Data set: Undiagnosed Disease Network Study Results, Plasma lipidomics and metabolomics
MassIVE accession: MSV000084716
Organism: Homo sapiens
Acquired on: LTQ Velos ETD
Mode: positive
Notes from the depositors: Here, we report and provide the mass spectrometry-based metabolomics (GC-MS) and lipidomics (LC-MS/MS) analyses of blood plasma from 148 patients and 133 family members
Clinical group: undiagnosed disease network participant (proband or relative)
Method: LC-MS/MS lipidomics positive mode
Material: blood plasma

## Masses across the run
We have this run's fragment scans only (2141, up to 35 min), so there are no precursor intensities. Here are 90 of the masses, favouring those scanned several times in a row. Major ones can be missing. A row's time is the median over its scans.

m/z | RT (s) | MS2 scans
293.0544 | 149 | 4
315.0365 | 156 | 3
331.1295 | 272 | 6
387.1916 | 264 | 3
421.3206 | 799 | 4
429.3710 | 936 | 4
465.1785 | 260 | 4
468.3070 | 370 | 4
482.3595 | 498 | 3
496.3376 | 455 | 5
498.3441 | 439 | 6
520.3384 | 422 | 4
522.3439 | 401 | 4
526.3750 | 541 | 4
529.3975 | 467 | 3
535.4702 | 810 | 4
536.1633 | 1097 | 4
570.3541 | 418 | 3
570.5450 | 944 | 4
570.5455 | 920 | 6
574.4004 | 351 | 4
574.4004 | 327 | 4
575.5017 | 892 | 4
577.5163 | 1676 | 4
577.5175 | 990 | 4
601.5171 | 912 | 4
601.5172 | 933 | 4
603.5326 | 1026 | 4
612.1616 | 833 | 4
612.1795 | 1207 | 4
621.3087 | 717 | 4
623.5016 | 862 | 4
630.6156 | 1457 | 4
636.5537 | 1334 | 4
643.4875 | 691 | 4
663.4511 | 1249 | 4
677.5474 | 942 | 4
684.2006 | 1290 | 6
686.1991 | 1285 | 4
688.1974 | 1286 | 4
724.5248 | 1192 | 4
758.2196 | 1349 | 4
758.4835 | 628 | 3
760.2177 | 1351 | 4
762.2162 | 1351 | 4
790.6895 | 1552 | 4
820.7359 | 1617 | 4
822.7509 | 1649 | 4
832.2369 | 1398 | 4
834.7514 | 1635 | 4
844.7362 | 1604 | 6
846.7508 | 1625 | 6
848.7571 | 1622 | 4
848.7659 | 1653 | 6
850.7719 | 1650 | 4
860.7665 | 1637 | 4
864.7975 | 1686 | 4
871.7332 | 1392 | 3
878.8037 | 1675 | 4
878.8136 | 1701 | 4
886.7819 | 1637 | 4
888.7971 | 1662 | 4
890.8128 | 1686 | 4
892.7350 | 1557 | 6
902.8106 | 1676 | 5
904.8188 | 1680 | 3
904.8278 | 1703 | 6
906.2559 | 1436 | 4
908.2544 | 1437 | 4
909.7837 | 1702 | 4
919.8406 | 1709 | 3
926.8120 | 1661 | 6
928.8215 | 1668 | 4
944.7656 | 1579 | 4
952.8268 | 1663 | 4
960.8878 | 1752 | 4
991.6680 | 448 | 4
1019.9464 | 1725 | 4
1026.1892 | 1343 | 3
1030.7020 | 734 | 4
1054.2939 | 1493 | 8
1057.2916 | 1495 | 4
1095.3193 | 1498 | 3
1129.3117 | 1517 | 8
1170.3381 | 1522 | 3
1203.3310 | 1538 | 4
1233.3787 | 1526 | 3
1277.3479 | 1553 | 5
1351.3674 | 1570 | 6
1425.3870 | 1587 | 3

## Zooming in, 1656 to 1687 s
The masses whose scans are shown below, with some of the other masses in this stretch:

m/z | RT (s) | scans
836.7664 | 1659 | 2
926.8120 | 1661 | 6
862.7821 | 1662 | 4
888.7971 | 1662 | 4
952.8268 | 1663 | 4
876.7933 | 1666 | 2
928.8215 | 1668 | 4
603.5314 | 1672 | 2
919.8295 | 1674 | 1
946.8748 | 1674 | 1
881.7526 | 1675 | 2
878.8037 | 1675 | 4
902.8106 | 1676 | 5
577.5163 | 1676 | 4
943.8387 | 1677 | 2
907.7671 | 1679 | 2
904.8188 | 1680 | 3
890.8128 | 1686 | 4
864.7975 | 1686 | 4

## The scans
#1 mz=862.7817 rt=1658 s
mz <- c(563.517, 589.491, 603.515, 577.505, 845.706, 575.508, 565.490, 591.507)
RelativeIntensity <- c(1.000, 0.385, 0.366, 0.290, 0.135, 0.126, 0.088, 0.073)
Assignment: Best ion formula, uncertain: C54H104NO6+.

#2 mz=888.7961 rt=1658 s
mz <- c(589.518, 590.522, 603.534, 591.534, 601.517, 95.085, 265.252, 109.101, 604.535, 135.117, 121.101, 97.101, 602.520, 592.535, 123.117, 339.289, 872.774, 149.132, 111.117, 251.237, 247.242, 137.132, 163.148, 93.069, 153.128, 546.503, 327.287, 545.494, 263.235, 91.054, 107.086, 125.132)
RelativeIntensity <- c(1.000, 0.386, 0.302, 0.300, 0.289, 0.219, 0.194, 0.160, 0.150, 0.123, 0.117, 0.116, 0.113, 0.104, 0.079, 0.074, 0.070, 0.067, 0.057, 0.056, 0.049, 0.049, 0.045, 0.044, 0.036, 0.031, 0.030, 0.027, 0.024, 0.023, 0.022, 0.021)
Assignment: triacylglycerol; TG 53:3; C56H102O6; [M+NH4]+. Sum composition; the individual chains are not resolved.
Peak assignments: m/z 93.069 C7H9+; m/z 95.085 C7H11+; m/z 97.101 C7H13+; m/z 109.101 C8H13+; m/z 111.117 C8H15+; m/z 121.101 C9H13+; m/z 123.117 C9H15+; m/z 135.117 C10H15+; m/z 137.132 C10H17+; m/z 149.132 C11H17+; m/z 163.148 C12H19+; m/z 247.242 C18H31+; m/z 251.237 C17H31O+; m/z 265.252 C18H33O+; m/z 339.289 C21H39O3+; m/z 589.518 C38H69O4+; m/z 591.534 C38H71O4+; m/z 601.517 C39H69O4+; m/z 603.534 C39H71O4+

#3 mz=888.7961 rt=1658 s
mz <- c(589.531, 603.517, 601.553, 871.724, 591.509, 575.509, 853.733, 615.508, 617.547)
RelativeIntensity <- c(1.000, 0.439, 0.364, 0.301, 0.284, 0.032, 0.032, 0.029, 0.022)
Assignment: Best ion formula, uncertain: C56H106NO6+.

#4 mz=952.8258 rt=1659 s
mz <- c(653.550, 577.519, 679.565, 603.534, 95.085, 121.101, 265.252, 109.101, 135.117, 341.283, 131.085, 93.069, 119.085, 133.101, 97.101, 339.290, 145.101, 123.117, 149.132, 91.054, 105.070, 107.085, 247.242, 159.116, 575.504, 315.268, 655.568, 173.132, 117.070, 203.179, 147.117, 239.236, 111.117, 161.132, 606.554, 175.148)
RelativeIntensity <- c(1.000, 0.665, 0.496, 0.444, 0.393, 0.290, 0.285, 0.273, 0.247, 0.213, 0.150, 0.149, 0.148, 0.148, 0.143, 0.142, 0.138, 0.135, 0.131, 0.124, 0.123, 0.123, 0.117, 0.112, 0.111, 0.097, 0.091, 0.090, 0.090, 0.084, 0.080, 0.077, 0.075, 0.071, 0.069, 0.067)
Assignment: [M+NH4]+ of TG 58:6, C61H106O6 (rule-based lipid annotation).
Peak assignments: m/z 91.054 C7H7+; m/z 93.069 C7H9+; m/z 95.085 C7H11+; m/z 97.101 C7H13+; m/z 105.070 C8H9+; m/z 107.085 C8H11+; m/z 109.101 C8H13+; m/z 111.117 C8H15+; m/z 117.070 C9H9+; m/z 119.085 C9H11+; m/z 121.101 C9H13+; m/z 123.117 C9H15+; m/z 131.085 C10H11+; m/z 133.101 C10H13+; m/z 135.117 C10H15+; m/z 145.101 C11H13+; m/z 147.117 C11H15+; m/z 149.132 C11H17+; m/z 159.116 C12H15+; m/z 161.132 C12H17+; m/z 173.132 C13H17+; m/z 175.148 C13H19+; m/z 203.179 C15H23+; m/z 239.236 C16H31O+; m/z 247.242 C18H31+; m/z 265.252 C18H33O+; m/z 315.268 C22H35O+; m/z 339.290 C21H39O3+; m/z 341.283 C24H37O+; m/z 575.504 C37H67O4+; m/z 577.519 C37H69O4+; m/z 603.534 C39H71O4+; m/z 653.550 C43H73O4+; m/z 655.568 C43H75O4+; m/z 679.565 C45H75O4+

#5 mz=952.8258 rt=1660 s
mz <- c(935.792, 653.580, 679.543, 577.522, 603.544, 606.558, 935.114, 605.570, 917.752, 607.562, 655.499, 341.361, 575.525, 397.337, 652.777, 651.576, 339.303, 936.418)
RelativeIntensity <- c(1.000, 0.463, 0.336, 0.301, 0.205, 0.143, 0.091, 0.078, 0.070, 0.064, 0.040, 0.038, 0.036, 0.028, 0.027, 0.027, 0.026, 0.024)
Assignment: The ion is C61H110NO6+. This scan alone may not settle the call.

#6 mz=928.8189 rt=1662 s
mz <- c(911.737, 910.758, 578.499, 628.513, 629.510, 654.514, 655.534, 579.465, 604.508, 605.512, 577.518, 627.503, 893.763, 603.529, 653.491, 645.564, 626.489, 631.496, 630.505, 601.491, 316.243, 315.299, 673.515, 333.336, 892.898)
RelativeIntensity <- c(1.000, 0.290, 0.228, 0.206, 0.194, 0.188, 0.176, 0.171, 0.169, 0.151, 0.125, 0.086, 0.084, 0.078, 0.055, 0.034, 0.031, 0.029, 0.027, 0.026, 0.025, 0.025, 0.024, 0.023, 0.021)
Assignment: Best ion formula, uncertain: C59H108NO6+. The selected precursor is its M+2 isotope peak.

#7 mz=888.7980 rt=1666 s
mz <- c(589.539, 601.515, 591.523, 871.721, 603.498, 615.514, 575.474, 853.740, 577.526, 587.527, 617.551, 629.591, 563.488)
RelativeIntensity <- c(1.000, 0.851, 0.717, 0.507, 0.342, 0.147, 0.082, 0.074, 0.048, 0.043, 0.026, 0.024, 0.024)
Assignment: The ion is C56H106NO6+. This scan alone may not settle the call.
Peak assignments: m/z 589.539 C35H73O6+; m/z 591.523 C37H69NO4+•; m/z 601.515 C39H69O4+; m/z 603.498 C38H67O5+

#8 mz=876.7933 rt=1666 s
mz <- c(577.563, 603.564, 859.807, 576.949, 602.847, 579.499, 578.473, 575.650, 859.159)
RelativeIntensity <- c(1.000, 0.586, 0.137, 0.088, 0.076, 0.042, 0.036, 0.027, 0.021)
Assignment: Best ion formula, uncertain: C55H106NO6+. This scan alone may not settle the call.

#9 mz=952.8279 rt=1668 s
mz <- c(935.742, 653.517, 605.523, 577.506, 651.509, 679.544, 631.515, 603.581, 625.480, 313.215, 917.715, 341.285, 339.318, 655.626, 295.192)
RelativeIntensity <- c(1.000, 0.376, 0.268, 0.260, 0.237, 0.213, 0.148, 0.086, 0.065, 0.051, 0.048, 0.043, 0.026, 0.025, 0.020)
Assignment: The ion is C61H110NO6+. Much of the strong signal is not assigned to this ion.

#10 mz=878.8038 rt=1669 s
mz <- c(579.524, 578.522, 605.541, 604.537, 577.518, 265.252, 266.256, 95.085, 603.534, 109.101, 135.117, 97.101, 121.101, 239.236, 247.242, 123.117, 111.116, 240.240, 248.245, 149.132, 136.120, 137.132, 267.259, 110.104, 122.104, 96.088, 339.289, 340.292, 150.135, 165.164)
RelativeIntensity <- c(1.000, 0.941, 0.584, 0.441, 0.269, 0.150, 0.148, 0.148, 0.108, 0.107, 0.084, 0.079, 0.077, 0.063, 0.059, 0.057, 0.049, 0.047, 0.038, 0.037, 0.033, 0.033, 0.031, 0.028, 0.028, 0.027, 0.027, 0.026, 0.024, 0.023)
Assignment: Best ion formula, uncertain: C55H106NO6+. The selected precursor is its M+2 isotope peak.

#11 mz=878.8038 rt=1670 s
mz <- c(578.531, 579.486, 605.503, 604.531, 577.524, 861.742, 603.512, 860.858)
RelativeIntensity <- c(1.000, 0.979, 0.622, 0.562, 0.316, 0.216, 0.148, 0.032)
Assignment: Best ion formula, uncertain: C55H106NO6+. The selected precursor is its M+2 isotope peak.

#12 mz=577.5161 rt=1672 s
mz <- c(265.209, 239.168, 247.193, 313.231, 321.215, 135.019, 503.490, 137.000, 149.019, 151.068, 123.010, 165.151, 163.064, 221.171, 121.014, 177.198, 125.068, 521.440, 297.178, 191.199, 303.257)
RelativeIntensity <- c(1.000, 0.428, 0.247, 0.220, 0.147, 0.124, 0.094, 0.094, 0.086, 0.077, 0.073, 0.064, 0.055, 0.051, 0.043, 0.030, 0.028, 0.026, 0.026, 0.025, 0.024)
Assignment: The ion is C37H69O4+. This scan alone may not settle the call. Much of the strong signal is not assigned to this ion.

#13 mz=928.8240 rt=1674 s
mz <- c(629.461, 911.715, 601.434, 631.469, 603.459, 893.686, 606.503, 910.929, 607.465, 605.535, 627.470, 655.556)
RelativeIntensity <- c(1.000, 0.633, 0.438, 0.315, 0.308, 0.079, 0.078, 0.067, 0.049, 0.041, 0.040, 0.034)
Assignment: Best ion formula, uncertain: C59H108NO6+. The selected precursor is its M+2 isotope peak.

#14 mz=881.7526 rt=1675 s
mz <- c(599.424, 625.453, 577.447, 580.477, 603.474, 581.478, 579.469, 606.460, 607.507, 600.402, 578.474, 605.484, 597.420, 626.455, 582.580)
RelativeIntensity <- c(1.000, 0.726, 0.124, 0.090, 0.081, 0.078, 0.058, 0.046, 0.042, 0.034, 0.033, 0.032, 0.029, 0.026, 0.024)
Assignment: The ion is C55H102NaO6+. This scan alone may not settle the call.

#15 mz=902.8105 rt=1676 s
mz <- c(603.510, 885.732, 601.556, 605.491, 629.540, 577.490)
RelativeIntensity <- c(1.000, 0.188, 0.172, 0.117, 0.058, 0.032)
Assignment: Best ion formula, uncertain: C57H108NO6+. Much of the strong signal is not assigned to this ion.

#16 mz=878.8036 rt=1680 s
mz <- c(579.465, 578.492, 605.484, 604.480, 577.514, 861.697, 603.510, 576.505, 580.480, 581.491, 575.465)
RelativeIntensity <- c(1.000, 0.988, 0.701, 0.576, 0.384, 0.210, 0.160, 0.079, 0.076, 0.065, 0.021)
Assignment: Best ion formula, uncertain: C55H106NO6+. The selected precursor is its M+2 isotope peak.

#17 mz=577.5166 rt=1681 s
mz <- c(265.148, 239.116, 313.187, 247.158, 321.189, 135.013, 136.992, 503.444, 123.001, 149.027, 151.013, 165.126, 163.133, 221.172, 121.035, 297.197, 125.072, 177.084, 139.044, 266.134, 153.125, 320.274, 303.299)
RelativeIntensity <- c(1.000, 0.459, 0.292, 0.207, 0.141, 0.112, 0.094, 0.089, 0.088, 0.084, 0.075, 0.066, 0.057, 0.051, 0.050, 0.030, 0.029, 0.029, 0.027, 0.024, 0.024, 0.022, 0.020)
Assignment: The ion is C37H69O4+. This scan alone may not settle the call. Much of the strong signal is not assigned to this ion.

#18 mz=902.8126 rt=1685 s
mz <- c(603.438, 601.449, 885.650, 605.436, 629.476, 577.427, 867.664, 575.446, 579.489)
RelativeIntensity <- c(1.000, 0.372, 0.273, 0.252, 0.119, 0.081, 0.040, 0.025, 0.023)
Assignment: Best ion formula, uncertain: C57H108NO6+. This scan alone may not settle the call. Much of the strong signal is not assigned to this ion.

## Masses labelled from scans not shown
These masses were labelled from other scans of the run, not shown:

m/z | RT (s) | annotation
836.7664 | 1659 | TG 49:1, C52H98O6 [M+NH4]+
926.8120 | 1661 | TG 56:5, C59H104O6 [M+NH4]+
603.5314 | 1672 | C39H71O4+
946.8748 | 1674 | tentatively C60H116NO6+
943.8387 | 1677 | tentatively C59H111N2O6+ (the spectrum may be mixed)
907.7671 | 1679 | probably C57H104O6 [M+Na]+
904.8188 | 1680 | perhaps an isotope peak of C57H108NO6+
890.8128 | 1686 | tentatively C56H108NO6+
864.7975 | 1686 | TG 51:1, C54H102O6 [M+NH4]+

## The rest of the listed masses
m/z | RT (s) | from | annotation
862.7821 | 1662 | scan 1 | tentatively C54H104NO6+
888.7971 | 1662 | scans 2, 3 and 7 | TG 53:3, C56H102O6 [M+NH4]+
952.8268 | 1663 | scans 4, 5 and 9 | TG 58:6, C61H106O6 [M+NH4]+
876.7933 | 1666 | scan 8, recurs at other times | tentatively C55H106NO6+ (perhaps background, or a peak's tail)
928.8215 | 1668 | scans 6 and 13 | perhaps an isotope peak of C59H108NO6+
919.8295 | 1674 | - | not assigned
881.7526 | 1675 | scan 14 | probably C55H102NaO6+
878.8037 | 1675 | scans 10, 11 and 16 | perhaps an isotope peak of C55H106NO6+
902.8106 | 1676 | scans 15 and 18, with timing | probably [M+NH4]+ of the molecule that gives 907.7671 (C57H104O6)
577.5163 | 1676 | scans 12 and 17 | probably C37H69O4+ (the spectrum may be mixed)

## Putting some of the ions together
- At 1679 s, 2 masses probably come from one molecule, C57H104O6: 907.7671 [M+Na]+ and 902.8106 [M+NH4]+.